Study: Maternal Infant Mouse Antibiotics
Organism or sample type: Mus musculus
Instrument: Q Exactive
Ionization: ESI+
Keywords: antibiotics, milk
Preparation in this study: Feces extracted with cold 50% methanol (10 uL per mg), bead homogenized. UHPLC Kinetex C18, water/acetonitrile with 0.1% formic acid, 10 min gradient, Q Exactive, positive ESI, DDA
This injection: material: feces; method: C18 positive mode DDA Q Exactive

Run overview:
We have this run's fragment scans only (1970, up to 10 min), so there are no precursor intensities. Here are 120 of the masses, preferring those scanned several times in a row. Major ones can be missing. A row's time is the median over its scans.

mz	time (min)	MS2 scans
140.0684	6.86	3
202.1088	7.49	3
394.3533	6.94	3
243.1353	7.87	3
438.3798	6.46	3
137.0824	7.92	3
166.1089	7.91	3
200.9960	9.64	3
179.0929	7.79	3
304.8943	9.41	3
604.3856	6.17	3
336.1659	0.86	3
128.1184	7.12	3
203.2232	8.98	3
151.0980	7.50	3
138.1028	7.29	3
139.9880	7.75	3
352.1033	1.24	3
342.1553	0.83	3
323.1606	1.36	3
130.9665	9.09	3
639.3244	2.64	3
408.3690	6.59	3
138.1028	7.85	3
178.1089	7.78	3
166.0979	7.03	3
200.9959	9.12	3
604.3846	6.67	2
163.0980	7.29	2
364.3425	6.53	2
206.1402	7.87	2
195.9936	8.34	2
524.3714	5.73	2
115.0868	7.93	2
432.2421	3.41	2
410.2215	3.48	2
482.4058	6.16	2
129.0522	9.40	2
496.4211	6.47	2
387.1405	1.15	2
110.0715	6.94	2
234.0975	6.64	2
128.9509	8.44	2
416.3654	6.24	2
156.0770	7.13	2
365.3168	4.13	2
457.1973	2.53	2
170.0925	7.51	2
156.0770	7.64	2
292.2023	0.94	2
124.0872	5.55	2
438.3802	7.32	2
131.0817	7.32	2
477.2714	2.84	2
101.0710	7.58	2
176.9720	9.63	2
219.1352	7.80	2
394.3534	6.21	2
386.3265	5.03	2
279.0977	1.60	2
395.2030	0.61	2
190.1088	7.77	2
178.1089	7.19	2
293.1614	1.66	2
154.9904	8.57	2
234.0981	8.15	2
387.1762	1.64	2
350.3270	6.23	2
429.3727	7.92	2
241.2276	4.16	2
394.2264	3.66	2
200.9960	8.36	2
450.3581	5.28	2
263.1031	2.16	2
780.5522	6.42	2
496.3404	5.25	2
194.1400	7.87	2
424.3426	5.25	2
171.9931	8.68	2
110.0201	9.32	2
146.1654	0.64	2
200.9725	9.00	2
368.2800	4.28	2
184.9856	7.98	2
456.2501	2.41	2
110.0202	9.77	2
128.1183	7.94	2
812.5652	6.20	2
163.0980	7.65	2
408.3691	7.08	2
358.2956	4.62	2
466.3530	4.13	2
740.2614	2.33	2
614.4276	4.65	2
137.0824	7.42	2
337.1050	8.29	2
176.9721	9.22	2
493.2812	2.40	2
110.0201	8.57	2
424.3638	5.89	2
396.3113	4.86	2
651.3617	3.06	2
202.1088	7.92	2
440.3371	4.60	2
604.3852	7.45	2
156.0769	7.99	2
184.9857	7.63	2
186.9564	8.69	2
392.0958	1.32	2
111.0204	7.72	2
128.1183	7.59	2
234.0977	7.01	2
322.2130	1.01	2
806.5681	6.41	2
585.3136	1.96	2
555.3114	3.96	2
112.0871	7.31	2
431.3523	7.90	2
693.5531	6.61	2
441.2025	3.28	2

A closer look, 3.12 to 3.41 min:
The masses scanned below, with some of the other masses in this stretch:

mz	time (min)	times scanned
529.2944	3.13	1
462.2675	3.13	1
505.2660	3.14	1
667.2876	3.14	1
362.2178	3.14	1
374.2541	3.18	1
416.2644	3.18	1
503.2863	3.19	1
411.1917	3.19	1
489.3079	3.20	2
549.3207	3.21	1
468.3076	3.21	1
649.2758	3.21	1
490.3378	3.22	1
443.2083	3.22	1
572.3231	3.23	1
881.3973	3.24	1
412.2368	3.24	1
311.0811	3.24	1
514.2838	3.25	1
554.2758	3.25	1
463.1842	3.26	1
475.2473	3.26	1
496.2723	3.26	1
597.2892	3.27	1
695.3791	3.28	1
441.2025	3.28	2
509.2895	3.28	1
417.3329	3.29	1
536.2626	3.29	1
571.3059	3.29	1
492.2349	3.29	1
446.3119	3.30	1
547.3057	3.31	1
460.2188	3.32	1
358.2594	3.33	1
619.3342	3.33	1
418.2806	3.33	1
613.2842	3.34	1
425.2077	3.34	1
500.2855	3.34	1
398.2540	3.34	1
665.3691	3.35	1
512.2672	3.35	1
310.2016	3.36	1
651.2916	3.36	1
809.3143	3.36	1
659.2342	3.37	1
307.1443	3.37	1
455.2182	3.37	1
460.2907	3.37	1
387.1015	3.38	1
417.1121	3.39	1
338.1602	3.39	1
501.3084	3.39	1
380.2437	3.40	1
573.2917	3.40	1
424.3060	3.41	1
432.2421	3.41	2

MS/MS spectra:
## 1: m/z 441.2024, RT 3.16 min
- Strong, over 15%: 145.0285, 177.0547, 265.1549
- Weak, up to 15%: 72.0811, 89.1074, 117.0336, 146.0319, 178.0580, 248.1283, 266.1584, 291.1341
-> Diferuloyl putrescine, C24H28N2O6, [M+H]+, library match (level 2). SMILES COc1cc(C=CC(=O)NCCCCNC(=O)C=Cc2ccc(O)c(OC)c2)ccc1O. Class: Phenols.
Fragment ions:
117.0336 C8H5O+
145.0285 C9H5O2+
177.0547 C10H9O3+ feruloyl acylium
248.1283 C14H18NO3+ (piece *CCCCNC(=O)C=Cc1ccc(O)c(OC)c1)
265.1549 C14H21N2O3+ (piece *NCCCCNC(=O)C=Cc1ccc(O)c(OC)c1)
291.1341 C15H19N2O4+ (piece *C(=O)NCCCCNC(=O)C=Cc1ccc(O)c(OC)c1)

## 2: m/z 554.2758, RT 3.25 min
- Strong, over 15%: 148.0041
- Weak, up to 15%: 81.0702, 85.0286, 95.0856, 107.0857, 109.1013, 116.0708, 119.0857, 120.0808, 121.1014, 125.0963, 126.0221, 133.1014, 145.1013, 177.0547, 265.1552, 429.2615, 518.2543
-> Likely formula C26H45NO8S ([M+Na]+, ion C26H45NNaO8S+).
Fragment ions:
81.0702 C6H9+
85.0286 C4H5O2+
95.0856 C7H11+
107.0857 C8H11+
109.1013 C8H13+
116.0708 C5H10NO2+
120.0808 C8H10N+
121.1014 C9H13+
126.0221 C2H8NO3S+
133.1014 C10H13+
145.1013 C11H13+
177.0547 C10H9O3+

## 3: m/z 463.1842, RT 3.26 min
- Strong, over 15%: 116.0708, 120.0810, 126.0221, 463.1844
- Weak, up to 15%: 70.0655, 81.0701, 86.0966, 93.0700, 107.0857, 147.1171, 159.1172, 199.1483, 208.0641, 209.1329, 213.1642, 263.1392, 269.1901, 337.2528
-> Comes out with scan 1, and the two masses fit one molecule, C24H28N2O6, as [M+H]+ there and [M+Na]+ here. [M+Na]+ of C24H28N2O6, probably Diferuloyl putrescine, COc1cc(C=CC(=O)NCCCCNC(=O)C=Cc2ccc(O)c(OC)c2)ccc1O. Class: Cinnamic acids and derivatives. Another ion of the same compound would help confirm this.
Fragment ions:
70.0655 C4H8N+
81.0701 C6H9+
86.0966 C5H12N+
93.0700 C7H9+
107.0857 C8H11+
116.0708 C5H10NO2+
120.0810 C8H10N+
147.1171 C11H15+
159.1172 C12H15+
199.1483 C15H19+
208.0641 C13H8N2O+•
209.1329 C16H17+
213.1642 C16H21+
263.1392 C14H19N2O3+ (piece *NCCCCNC(=O)C=Cc1ccc(O)c(OC)c1)
269.1901 C19H25O+
463.1844 C24H28N2NaO6+ precursor

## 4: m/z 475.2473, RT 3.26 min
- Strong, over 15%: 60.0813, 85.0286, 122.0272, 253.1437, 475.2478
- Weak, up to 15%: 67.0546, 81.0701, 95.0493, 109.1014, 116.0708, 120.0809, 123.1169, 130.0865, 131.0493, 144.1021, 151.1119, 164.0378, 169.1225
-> Likely formula C22H38N2O7S ([M+H]+, ion C22H39N2O7S+).
Candidates for C22H38N2O7S [M+H]+, with the chance of each:
0.15 CCCCCC=CC(CC(=O)OC(CC(=O)[O-])C[N+](C)(C)C)SCC(NC(C)=O)C(=O)O (in silico)
0.85 not listed
Fragment ions:
60.0813 C3H10N+
67.0546 C5H7+
81.0701 C6H9+
85.0286 C4H5O2+
95.0493 C6H7O+
109.1014 C8H13+
116.0708 C5H10NO2+
120.0809 C8H10N+
122.0272 C3H8NO2S+
123.1169 C9H15+
130.0865 C6H12NO2+
131.0493 C9H7O+
144.1021 C7H14NO2+
151.1119 C10H15O+
164.0378 C5H10NO3S+
169.1225 C10H17O2+
253.1437 C14H21O4+
475.2478 C22H39N2O7S+ precursor

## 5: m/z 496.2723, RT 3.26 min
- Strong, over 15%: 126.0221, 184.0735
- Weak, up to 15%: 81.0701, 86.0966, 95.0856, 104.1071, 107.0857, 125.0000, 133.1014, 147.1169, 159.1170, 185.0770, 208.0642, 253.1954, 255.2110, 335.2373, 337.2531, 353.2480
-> Formula candidates: C26H42NO6S+, score 0.58. If C26H42NO6S+: fragment formulas: 353.2480 C24H33O2+, 335.2373 C24H31O+, 253.1954 C19H25+, 208.0642 C7H14NO4S+, 159.1170 C12H15+, 147.1169 C11H15+, 126.0221 C2H8NO3S+, 104.1071 C5H14NO+, 95.0856 C7H11+, 86.0966 C5H12N+, 81.0701 C6H9+. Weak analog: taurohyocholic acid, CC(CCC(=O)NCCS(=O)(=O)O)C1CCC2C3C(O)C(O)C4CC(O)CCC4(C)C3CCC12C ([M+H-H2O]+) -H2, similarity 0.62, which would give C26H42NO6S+.

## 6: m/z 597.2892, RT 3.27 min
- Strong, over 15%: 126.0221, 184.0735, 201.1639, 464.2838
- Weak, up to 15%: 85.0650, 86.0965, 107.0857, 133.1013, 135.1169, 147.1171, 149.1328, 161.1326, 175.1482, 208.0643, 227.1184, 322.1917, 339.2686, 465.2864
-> Tentatively Taurochenodeoxycholic acid 3-sulfate, CC(CCC(=O)NCCS(=O)(=O)O)C1CCC2C3C(O)CC4CC(OS(=O)(=O)O)CCC4(C)C3CCC12C or a related isomer (C26H45NO9S2, [M+NH4]+). This scan alone may not settle the call.
Candidates for C26H45NO9S2 [M+NH4]+, with the chance of each:
0.24 Taurochenodeoxycholic acid 3-sulfate, CC(CCC(=O)NCCS(=O)(=O)O)C1CCC2C3C(O)CC4CC(OS(=O)(=O)O)CCC4(C)C3CCC12C
0.08 Taurochenodeoxycholic acid 7-sulfate, CC(CCC(=O)NCCS(=O)(=O)O)C1CCC2C3C(OS(=O)(=O)O)CC4CC(O)CCC4(C)C3CCC12C
0.03 taurodeoxycholic acid 3-sulfate, CC(CCC(=O)NCCS(=O)(=O)O)C1CCC2C3CCC4CC(OS(=O)(=O)O)CCC4(C)C3CC(O)C12C
0.65 not listed
Fragment ions:
85.0650 C5H9O+
86.0965 C5H12N+
107.0857 C8H11+
126.0221 C2H8NO3S+
133.1013 C10H13+
135.1169 C10H15+
147.1171 C11H15+
149.1328 C11H17+
161.1326 C12H17+
175.1482 C13H19+
201.1639 C15H21+
208.0643 C7H14NO4S+
227.1184 C14H15N2O+
339.2686 C24H35O+

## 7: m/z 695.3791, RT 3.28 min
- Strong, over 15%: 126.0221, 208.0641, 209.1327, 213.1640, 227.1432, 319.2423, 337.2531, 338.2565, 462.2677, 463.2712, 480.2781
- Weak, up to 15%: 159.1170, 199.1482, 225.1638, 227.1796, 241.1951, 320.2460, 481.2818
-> Ion formula C32H59N2O12S+; adduct and structure open.
Fragment ions:
126.0221 C2H8NO3S+
159.1170 C12H15+
199.1482 C15H19+
208.0641 C7H14NO4S+
213.1640 C16H21+
225.1638 C17H21+
227.1432 C16H19O+
227.1796 C17H23+
241.1951 C18H25+

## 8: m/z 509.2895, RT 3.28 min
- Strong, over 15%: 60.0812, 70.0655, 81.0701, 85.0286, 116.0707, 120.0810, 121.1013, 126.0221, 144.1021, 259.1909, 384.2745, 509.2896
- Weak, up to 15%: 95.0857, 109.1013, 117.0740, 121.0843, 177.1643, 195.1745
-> Likely formula C23H44N2O8S ([M+H]+, ion C23H45N2O8S+).
Candidates for C23H44N2O8S [M+H]+, with the chance of each:
0.19 C[N+](C)(C)CC(CC(=O)[O-])OC(=O)CCCCCCCCCCCCC(=O)NCCS(=O)(=O)O (in silico)
0.81 not listed
Fragment ions:
60.0812 C3H10N+
70.0655 C4H8N+
81.0701 C6H9+
85.0286 C4H5O2+
95.0857 C7H11+
109.1013 C8H13+
116.0707 C5H10NO2+
120.0810 C8H10N+
121.1013 C9H13+
126.0221 C2H8NO3S+
144.1021 C7H14NO2+
177.1643 C13H21+
195.1745 C13H23O+
259.1909 C14H27O4+
384.2745 C21H38NO5+
509.2896 C23H45N2O8S+ precursor

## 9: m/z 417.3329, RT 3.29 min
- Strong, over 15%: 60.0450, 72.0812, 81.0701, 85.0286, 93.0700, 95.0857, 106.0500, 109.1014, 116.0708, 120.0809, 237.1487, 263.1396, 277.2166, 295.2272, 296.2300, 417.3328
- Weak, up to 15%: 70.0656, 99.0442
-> Ion formula C22H45N2O5+; adduct and structure open. This scan alone may not settle the call.
Fragment ions:
60.0450 C2H6NO+
70.0656 C4H8N+
72.0812 C4H10N+
81.0701 C6H9+
85.0286 C4H5O2+
93.0700 C7H9+
95.0857 C7H11+
99.0442 C5H7O2+
106.0500 C3H8NO3+
109.1014 C8H13+
116.0708 C5H10NO2+
120.0809 C8H10N+
417.3328 C22H45N2O5+ precursor

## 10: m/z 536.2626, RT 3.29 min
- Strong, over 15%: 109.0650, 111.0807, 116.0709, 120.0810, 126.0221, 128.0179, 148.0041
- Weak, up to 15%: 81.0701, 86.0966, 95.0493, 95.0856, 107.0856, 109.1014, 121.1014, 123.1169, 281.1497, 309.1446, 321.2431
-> Fragments with one fitting formula: 123.1169 C9H15+, 121.1014 C9H13+, 120.0810 C8H10N+, 116.0709 C5H10NO2+, 111.0807 C7H11O+, 109.1014 C8H13+, 109.0650 C7H9O+, 107.0856 C8H11+, 95.0856 C7H11+, 95.0493 C6H7O+, 86.0966 C5H12N+, 81.0701 C6H9+. Often a marker: 120.0810 (phenylalanine immonium); isomers are possible.

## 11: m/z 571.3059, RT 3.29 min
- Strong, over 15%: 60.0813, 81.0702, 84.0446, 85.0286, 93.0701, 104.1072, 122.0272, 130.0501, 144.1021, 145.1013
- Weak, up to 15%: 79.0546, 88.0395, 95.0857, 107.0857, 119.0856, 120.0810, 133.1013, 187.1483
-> Fragments with one fitting formula: 145.1013 C11H13+, 144.1021 C7H14NO2+, 133.1013 C10H13+, 130.0501 C5H8NO3+, 120.0810 C8H10N+, 119.0856 C9H11+, 107.0857 C8H11+, 104.1072 C5H14NO+, 95.0857 C7H11+, 93.0701 C7H9+, 88.0395 C3H6NO2+, 85.0286 C4H5O2+, 84.0446 C4H6NO+, 81.0702 C6H9+, 79.0546 C6H7+, 60.0813 C3H10N+. Often a marker: 104.1072 (choline), 85.0286 (the acylcarnitine marker), 84.0446 (glutamate or glutamine fragment); isomers are possible. Formula candidates: C28H47N2O8S+, score 0.44.

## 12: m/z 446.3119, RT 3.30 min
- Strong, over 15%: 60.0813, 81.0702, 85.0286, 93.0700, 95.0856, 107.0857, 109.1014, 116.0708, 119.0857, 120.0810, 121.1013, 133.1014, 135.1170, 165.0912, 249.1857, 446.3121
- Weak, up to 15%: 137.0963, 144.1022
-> Tentative composition C23H44NO7+. Another ion of the same compound would help confirm this.
Fragment ions:
60.0813 C3H10N+
81.0702 C6H9+
85.0286 C4H5O2+
93.0700 C7H9+
95.0856 C7H11+
107.0857 C8H11+
109.1014 C8H13+
116.0708 C5H10NO2+
119.0857 C9H11+
120.0810 C8H10N+
121.1013 C9H13+
133.1014 C10H13+
135.1170 C10H15+
137.0963 C9H13O+
144.1022 C7H14NO2+
165.0912 C10H13O2+
446.3121 C23H44NO7+ precursor

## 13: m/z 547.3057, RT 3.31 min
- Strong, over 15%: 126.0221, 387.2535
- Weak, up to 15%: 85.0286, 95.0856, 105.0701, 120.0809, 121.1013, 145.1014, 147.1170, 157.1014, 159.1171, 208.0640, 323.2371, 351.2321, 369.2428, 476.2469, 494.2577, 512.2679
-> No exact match. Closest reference: taurohyocholic acid, CC(CCC(=O)NCCS(=O)(=O)O)C1CCC2C3C(O)C(O)C4CC(O)CCC4(C)C3CCC12C ([M+NH4]+ 533.3255), shifted by +13.9793 (+O -H2). Likely C26H43NO8S, observed as [M+NH4]+. The scaffold is a hypothesis.
Fragment ions:
95.0856 C7H11+
105.0701 C8H9+
121.1013 C9H13+
126.0221 C2H8NO3S+
145.1014 C11H13+
147.1170 C11H15+
157.1014 C12H13+
159.1171 C12H15+
208.0640 C7H14NO4S+

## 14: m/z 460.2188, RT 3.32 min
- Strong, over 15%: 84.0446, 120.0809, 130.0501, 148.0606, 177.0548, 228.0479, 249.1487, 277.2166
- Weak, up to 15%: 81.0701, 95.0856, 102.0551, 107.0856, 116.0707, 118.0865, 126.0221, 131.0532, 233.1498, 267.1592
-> Ion formula C21H34NO10+; adduct and structure open. This scan alone may not settle the call.
Fragment ions:
81.0701 C6H9+
95.0856 C7H11+
107.0856 C8H11+
177.0548 C10H9O3+
249.1487 C15H21O3+
267.1592 C15H23O4+
277.2166 C18H29O2+

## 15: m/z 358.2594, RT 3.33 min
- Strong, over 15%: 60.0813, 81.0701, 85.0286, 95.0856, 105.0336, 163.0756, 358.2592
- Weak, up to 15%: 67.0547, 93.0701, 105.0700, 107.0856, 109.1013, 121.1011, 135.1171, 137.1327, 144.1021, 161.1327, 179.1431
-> Level 3: CAR 12:1;O | C19H35NO5 | [M+H]+.
Fragment ions:
60.0813 C3H10N+
67.0547 C5H7+
81.0701 C6H9+
85.0286 C4H5O2+
93.0701 C7H9+
95.0856 C7H11+
105.0336 C7H5O+
105.0700 C8H9+
107.0856 C8H11+
109.1013 C8H13+
121.1011 C9H13+
135.1171 C10H15+
137.1327 C10H17+
144.1021 C7H14NO2+
161.1327 C12H17+
163.0756 C10H11O2+
179.1431 C12H19O+
358.2592 C19H36NO5+ precursor

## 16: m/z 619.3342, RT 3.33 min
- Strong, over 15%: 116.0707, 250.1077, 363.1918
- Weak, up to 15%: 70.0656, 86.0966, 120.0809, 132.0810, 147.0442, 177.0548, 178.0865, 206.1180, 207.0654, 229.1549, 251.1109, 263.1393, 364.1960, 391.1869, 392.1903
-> Fragments with one fitting formula: 132.0810 C9H10N+, 116.0707 C5H10NO2+, 86.0966 C5H12N+. Formula candidates: C31H47N4O9+, score 0.26.

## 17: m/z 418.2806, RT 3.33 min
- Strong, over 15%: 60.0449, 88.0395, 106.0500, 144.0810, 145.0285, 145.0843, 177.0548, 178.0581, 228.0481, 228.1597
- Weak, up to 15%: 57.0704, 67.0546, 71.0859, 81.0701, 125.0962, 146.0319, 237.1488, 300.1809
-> Tentative composition C21H40NO7+. Class: Carboxylic acids and derivatives.
Fragment ions:
57.0704 C4H9+
60.0449 C2H6NO+
67.0546 C5H7+
71.0859 C5H11+
81.0701 C6H9+
88.0395 C3H6NO2+
106.0500 C3H8NO3+
125.0962 C8H13O+
144.0810 C10H10N+
145.0285 C9H5O2+
177.0548 C10H9O3+
228.1597 C12H22NO3+
300.1809 C15H26NO5+

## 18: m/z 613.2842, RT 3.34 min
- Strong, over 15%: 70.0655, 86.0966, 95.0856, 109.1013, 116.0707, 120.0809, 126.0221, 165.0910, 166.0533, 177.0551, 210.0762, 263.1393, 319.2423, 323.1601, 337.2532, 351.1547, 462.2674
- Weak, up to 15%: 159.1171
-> Tentatively 3-Sulfocholyltaurine, CC(CCC(=O)NCCS(=O)(=O)O)C1CCC2C3C(O)CC4CC(OS(=O)(=O)O)CCC4(C)C3CC(O)C12C or a related isomer (C26H45NO10S2, [M+NH4]+). Class: Steroids and steroid derivatives. This scan alone may not settle the call.
Candidates for C26H45NO10S2 [M+NH4]+, with the chance of each:
0.22 3-Sulfocholyltaurine, CC(CCC(=O)NCCS(=O)(=O)O)C1CCC2C3C(O)CC4CC(OS(=O)(=O)O)CCC4(C)C3CC(O)C12C
0.11 CC(CCC(=O)NCCS(=O)(=O)O)C1CCC2C3C(OS(=O)(=O)O)CC4CC(O)CCC4(C)C3CC(O)C12C
0.67 not listed
Fragment ions:
70.0655 C4H8N+
86.0966 C5H12N+
95.0856 C7H11+
109.1013 C8H13+
116.0707 C5H10NO2+
120.0809 C8H10N+
126.0221 C2H8NO3S+
159.1171 C12H15+
165.0910 C10H13O2+
166.0533 C5H12NO3S+
177.0551 C10H9O3+
210.0762 C10H12NO4+
263.1393 C14H19N2O3+
323.1601 C16H23N2O5+

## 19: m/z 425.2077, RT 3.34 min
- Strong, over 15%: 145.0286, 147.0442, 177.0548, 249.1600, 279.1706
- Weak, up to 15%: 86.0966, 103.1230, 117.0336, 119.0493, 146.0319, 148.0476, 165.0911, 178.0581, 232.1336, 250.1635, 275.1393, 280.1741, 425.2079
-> Likely formula C24H28N2O5 ([M+H]+, ion C24H29N2O5+). Class: Cinnamic acids and derivatives.
Candidates for C24H28N2O5 [M+H]+, with the chance of each:
0.22 COc1cc(C=CC(=O)NCCCCCNC(=O)C=Cc2ccc(O)cc2)ccc1O (in silico)
0.78 not listed
Fragment ions:
86.0966 C5H12N+
103.1230 C5H15N2+
145.0286 C9H5O2+
147.0442 C9H7O2+
177.0548 C10H9O3+
249.1600 C14H21N2O2+
279.1706 C15H23N2O3+
425.2079 C24H29N2O5+ precursor

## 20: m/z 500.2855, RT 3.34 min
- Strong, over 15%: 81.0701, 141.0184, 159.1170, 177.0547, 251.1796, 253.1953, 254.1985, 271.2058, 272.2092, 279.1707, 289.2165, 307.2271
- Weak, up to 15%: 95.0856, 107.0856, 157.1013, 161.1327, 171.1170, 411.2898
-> Likely formula C25H38O9 ([M+NH4]+, ion C25H42NO9+). Class: Steroids and steroid derivatives.
Fragment ions:
81.0701 C6H9+
95.0856 C7H11+
107.0856 C8H11+
141.0184 C6H5O4+
157.1013 C12H13+
159.1170 C12H15+
161.1327 C12H17+
171.1170 C13H15+
177.0547 C10H9O3+
251.1796 C19H23+
253.1953 C19H25+
271.2058 C19H27O+
289.2165 C19H29O2+
307.2271 C19H31O3+

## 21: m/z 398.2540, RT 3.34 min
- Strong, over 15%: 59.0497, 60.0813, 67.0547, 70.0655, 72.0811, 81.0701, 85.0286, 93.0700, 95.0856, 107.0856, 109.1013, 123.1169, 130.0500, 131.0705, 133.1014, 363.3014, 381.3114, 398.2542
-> acylcarnitine; CAR 14:3;O2; C21H35NO6; [M+H]+.
Fragment ions:
59.0497 C3H7O+
60.0813 C3H10N+
67.0547 C5H7+
70.0655 C4H8N+
72.0811 C4H10N+
81.0701 C6H9+
85.0286 C4H5O2+
93.0700 C7H9+
95.0856 C7H11+
107.0856 C8H11+
109.1013 C8H13+
123.1169 C9H15+
130.0500 C5H8NO3+
131.0705 C6H11O3+
133.1014 C10H13+
398.2542 C21H36NO6+ precursor

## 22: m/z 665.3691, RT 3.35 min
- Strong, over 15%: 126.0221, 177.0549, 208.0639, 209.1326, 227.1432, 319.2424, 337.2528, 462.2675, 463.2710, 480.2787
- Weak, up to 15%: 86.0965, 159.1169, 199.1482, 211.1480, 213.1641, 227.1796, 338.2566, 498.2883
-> Likely formula C31H53NO11S ([M+NH4]+, ion C31H57N2O11S+). Class: Steroids and steroid derivatives.
Candidates for C31H53NO11S [M+NH4]+, with the chance of each:
0.09 CC(CCC(=O)NCCS(=O)(=O)O)C1CCC2C3C(O)CC4CC(OC5OCC(O)C(O)C5O)CCC4(C)C3CC(O)C12C (in silico)
0.05 CC(CCC(=O)NCCS(=O)(=O)O)C1CCC2C3C(O)CC4CC(O)CCC4(C)C3CC(OC3OCC(O)C(O)C3O)C12C (in silico)
0.86 not listed
Fragment ions:
86.0965 C5H12N+
126.0221 C2H8NO3S+
159.1169 C12H15+
177.0549 C10H9O3+
199.1482 C15H19+
208.0639 C7H14NO4S+
211.1480 C16H19+
213.1641 C16H21+
227.1432 C16H19O+
227.1796 C17H23+
498.2883 C26H44NO6S+

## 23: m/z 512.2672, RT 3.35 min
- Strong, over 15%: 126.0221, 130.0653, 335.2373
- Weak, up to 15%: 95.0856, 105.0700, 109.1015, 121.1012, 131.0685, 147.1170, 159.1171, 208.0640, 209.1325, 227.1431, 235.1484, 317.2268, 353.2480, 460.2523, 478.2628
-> Tentative composition C26H42NO7S+. This scan alone may not settle the call.
Fragment ions:
95.0856 C7H11+
105.0700 C8H9+
109.1015 C8H13+
121.1012 C9H13+
126.0221 C2H8NO3S+
130.0653 C9H8N+
147.1170 C11H15+
159.1171 C12H15+
208.0640 C7H14NO4S+
209.1325 C16H17+
227.1431 C16H19O+
235.1484 C18H19+
317.2268 C24H29+
335.2373 C24H31O+
353.2480 C24H33O2+

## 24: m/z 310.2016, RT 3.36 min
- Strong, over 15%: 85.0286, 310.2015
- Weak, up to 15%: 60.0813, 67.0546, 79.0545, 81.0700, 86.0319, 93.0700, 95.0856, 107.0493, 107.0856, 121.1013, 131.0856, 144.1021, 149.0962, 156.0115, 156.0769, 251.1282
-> Lipid: CAR 10:3 (C17H27NO4, [M+H]+).
Fragment ions:
60.0813 C3H10N+
79.0545 C6H7+
85.0286 C4H5O2+
93.0700 C7H9+
121.1013 C9H13+
149.0962 C10H13O+
251.1282 C14H19O4+ (C3H9N lost)
310.2015 C17H28NO4+ precursor

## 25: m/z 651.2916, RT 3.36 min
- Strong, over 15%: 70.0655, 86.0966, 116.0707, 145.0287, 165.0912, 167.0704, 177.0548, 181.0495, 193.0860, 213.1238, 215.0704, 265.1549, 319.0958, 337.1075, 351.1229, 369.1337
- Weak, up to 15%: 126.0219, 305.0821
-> Tentative composition C35H43N2O10+. This scan alone may not settle the call.
Fragment ions:
70.0655 C4H8N+
86.0966 C5H12N+
116.0707 C5H10NO2+
145.0287 C9H5O2+
165.0912 C10H13O2+
167.0704 C9H11O3+
177.0548 C10H9O3+
181.0495 C9H9O4+
193.0860 C11H13O3+
213.1238 C10H17N2O3+
215.0704 C13H11O3+
265.1549 C14H21N2O3+
305.0821 C19H13O4+
337.1075 C20H17O5+
351.1229 C21H19O5+
369.1337 C21H21O6+

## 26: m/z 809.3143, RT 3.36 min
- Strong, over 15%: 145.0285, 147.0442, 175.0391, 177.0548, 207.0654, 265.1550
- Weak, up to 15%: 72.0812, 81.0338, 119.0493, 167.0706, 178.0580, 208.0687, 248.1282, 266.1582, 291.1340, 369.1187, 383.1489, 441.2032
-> Tentative composition C41H49N2O15+.
Fragment ions:
145.0285 C9H5O2+
147.0442 C9H7O2+
175.0391 C10H7O3+
177.0548 C10H9O3+
207.0654 C11H11O4+
265.1550 C14H21N2O3+
383.1489 C22H23O6+
441.2032 C24H29N2O6+

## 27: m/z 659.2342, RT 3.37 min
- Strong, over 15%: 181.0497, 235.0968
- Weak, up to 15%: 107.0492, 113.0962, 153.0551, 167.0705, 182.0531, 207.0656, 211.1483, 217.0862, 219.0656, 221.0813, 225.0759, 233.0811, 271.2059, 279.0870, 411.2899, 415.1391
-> Likely formula C33H38O14 ([M+H]+, ion C33H39O14+). Class: Furanoid lignans.
Fragment ions:
167.0705 C9H11O3+
181.0497 C9H9O4+
221.0813 C12H13O4+
233.0811 C13H13O4+
235.0968 C13H15O4+
279.0870 C14H15O6+
415.1391 C22H23O8+

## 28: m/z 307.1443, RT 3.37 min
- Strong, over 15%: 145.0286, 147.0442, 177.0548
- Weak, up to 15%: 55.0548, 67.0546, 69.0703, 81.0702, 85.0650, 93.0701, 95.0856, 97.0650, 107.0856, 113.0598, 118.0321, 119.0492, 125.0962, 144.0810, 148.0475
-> Likely formula C19H18N2O2 ([M+H]+, ion C19H19N2O2+).
Candidates for C19H18N2O2 [M+H]+, with the chance of each:
0.18 O=C(C=Cc1ccc(O)cc1)NCCc1c[nH]c2ccccc12
0.04 O=C(C=Cc1ccc(O)cc1)NCCc1cc2ccccc2[nH]1
0.78 not listed
Fragment ions:
81.0702 C6H9+
85.0650 C5H9O+
95.0856 C7H11+
97.0650 C6H9O+
113.0598 C6H9O2+
125.0962 C8H13O+
144.0810 C10H10N+
145.0286 C9H5O2+
147.0442 C9H7O2+

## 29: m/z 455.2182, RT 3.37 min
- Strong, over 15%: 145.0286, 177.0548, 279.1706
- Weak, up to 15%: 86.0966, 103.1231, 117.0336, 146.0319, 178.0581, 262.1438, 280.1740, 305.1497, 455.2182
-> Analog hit: Diferuloyl putrescine | COc1cc(C=CC(=O)NCCCCNC(=O)C=Cc2ccc(O)c(OC)c2)ccc1O | [M+H]+ | delta +14.0157 | +CH2. That gives C25H30N2O6 ([M+H]+). Probably one more CH2 (methylated form or homolog); the site is not known. Treat the relationship as a lead only.
Fragment ions:
117.0336 C8H5O+
145.0286 C9H5O2+
177.0548 C10H9O3+
262.1438 C15H20NO3+
279.1706 C15H23N2O3+
305.1497 C16H21N2O4+
455.2182 C25H31N2O6+ precursor

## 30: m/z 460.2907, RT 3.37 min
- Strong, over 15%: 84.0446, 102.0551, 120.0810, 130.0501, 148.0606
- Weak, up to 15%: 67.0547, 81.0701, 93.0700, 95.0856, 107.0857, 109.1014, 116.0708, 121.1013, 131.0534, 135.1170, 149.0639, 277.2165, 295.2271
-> Likely formula C23H41NO8 ([M+H]+, ion C23H42NO8+). Class: Carboxylic acids and derivatives.
Fragment ions:
81.0701 C6H9+
84.0446 C4H6NO+
93.0700 C7H9+
95.0856 C7H11+
102.0551 C4H8NO2+
107.0857 C8H11+
116.0708 C5H10NO2+
120.0810 C8H10N+
130.0501 C5H8NO3+
135.1170 C10H15+
148.0606 C5H10NO4+
277.2165 C18H29O2+
295.2271 C18H31O3+

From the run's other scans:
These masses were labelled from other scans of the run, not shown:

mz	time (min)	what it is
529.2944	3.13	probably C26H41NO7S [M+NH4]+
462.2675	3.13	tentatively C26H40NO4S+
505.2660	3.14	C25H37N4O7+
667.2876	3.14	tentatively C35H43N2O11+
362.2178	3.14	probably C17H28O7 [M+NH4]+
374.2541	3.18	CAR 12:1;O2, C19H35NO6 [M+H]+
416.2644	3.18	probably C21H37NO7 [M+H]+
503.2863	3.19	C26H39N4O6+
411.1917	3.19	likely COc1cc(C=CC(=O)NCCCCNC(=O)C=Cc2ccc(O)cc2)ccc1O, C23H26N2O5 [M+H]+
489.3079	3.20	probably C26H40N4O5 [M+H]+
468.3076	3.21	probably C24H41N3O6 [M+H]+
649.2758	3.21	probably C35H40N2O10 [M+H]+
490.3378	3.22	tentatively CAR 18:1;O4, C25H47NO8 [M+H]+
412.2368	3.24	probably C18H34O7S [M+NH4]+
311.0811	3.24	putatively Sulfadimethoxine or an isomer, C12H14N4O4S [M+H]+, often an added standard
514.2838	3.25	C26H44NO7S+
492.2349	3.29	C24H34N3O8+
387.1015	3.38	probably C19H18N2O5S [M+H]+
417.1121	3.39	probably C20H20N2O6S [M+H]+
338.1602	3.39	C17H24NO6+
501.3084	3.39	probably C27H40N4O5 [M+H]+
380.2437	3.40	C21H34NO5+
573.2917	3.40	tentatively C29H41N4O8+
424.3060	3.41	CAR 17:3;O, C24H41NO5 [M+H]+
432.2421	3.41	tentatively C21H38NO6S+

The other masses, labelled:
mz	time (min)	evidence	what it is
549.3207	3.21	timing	probably [M+NH4]+ of the molecule that gives 554.2758 (C26H45NO8S)
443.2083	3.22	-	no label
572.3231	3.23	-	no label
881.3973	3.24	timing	probably [2M+H]+ of the molecule that gives 441.2025 (putatively Diferuloyl putrescine)
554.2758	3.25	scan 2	probably C26H45NO8S [M+Na]+
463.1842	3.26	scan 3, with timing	probably [M+Na]+ of the molecule that gives 441.2025 (putatively Diferuloyl putrescine)
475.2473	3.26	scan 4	probably C22H38N2O7S [M+H]+
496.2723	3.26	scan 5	no label
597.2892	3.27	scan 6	tentatively Taurochenodeoxycholic acid 3-sulfate or an isomer, C26H45NO9S2 [M+NH4]+
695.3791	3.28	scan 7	C32H59N2O12S+
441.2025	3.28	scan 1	putatively Diferuloyl putrescine, C24H28N2O6 [M+H]+
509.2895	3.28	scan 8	probably C23H44N2O8S [M+H]+
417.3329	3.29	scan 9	probably C22H45N2O5+
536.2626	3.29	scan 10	no label
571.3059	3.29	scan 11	no label
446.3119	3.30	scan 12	tentatively C23H44NO7+
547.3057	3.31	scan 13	probably C26H43NO8S [M+NH4]+
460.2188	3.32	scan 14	probably C21H34NO10+
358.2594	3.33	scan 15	CAR 12:1;O, C19H35NO5 [M+H]+
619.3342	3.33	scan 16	no label
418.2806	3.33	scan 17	tentatively C21H40NO7+
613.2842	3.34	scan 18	tentatively 3-Sulfocholyltaurine or an isomer, C26H45NO10S2 [M+NH4]+
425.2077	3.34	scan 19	probably C24H28N2O5 [M+H]+
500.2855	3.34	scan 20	probably C25H38O9 [M+NH4]+
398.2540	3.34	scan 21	CAR 14:3;O2, C21H35NO6 [M+H]+
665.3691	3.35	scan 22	probably C31H53NO11S [M+NH4]+
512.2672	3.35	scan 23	tentatively C26H42NO7S+
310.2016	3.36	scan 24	CAR 10:3, C17H27NO4 [M+H]+
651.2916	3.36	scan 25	tentatively C35H43N2O10+
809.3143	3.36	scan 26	tentatively C41H49N2O15+
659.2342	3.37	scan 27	probably C33H38O14 [M+H]+
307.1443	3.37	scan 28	probably C19H18N2O2 [M+H]+
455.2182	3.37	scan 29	probably C25H30N2O6 [M+H]+
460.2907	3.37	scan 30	probably C23H41NO8 [M+H]+

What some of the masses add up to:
- At 3.25 min, 2 masses probably come from one molecule, C26H45NO8S: 554.2758 [M+Na]+ and 549.3207 [M+NH4]+.
- At 3.28 min, 3 masses probably come from one molecule, putatively Diferuloyl putrescine (C24H28N2O6): 441.2025 [M+H]+, 463.1842 [M+Na]+ and 881.3973 [2M+H]+.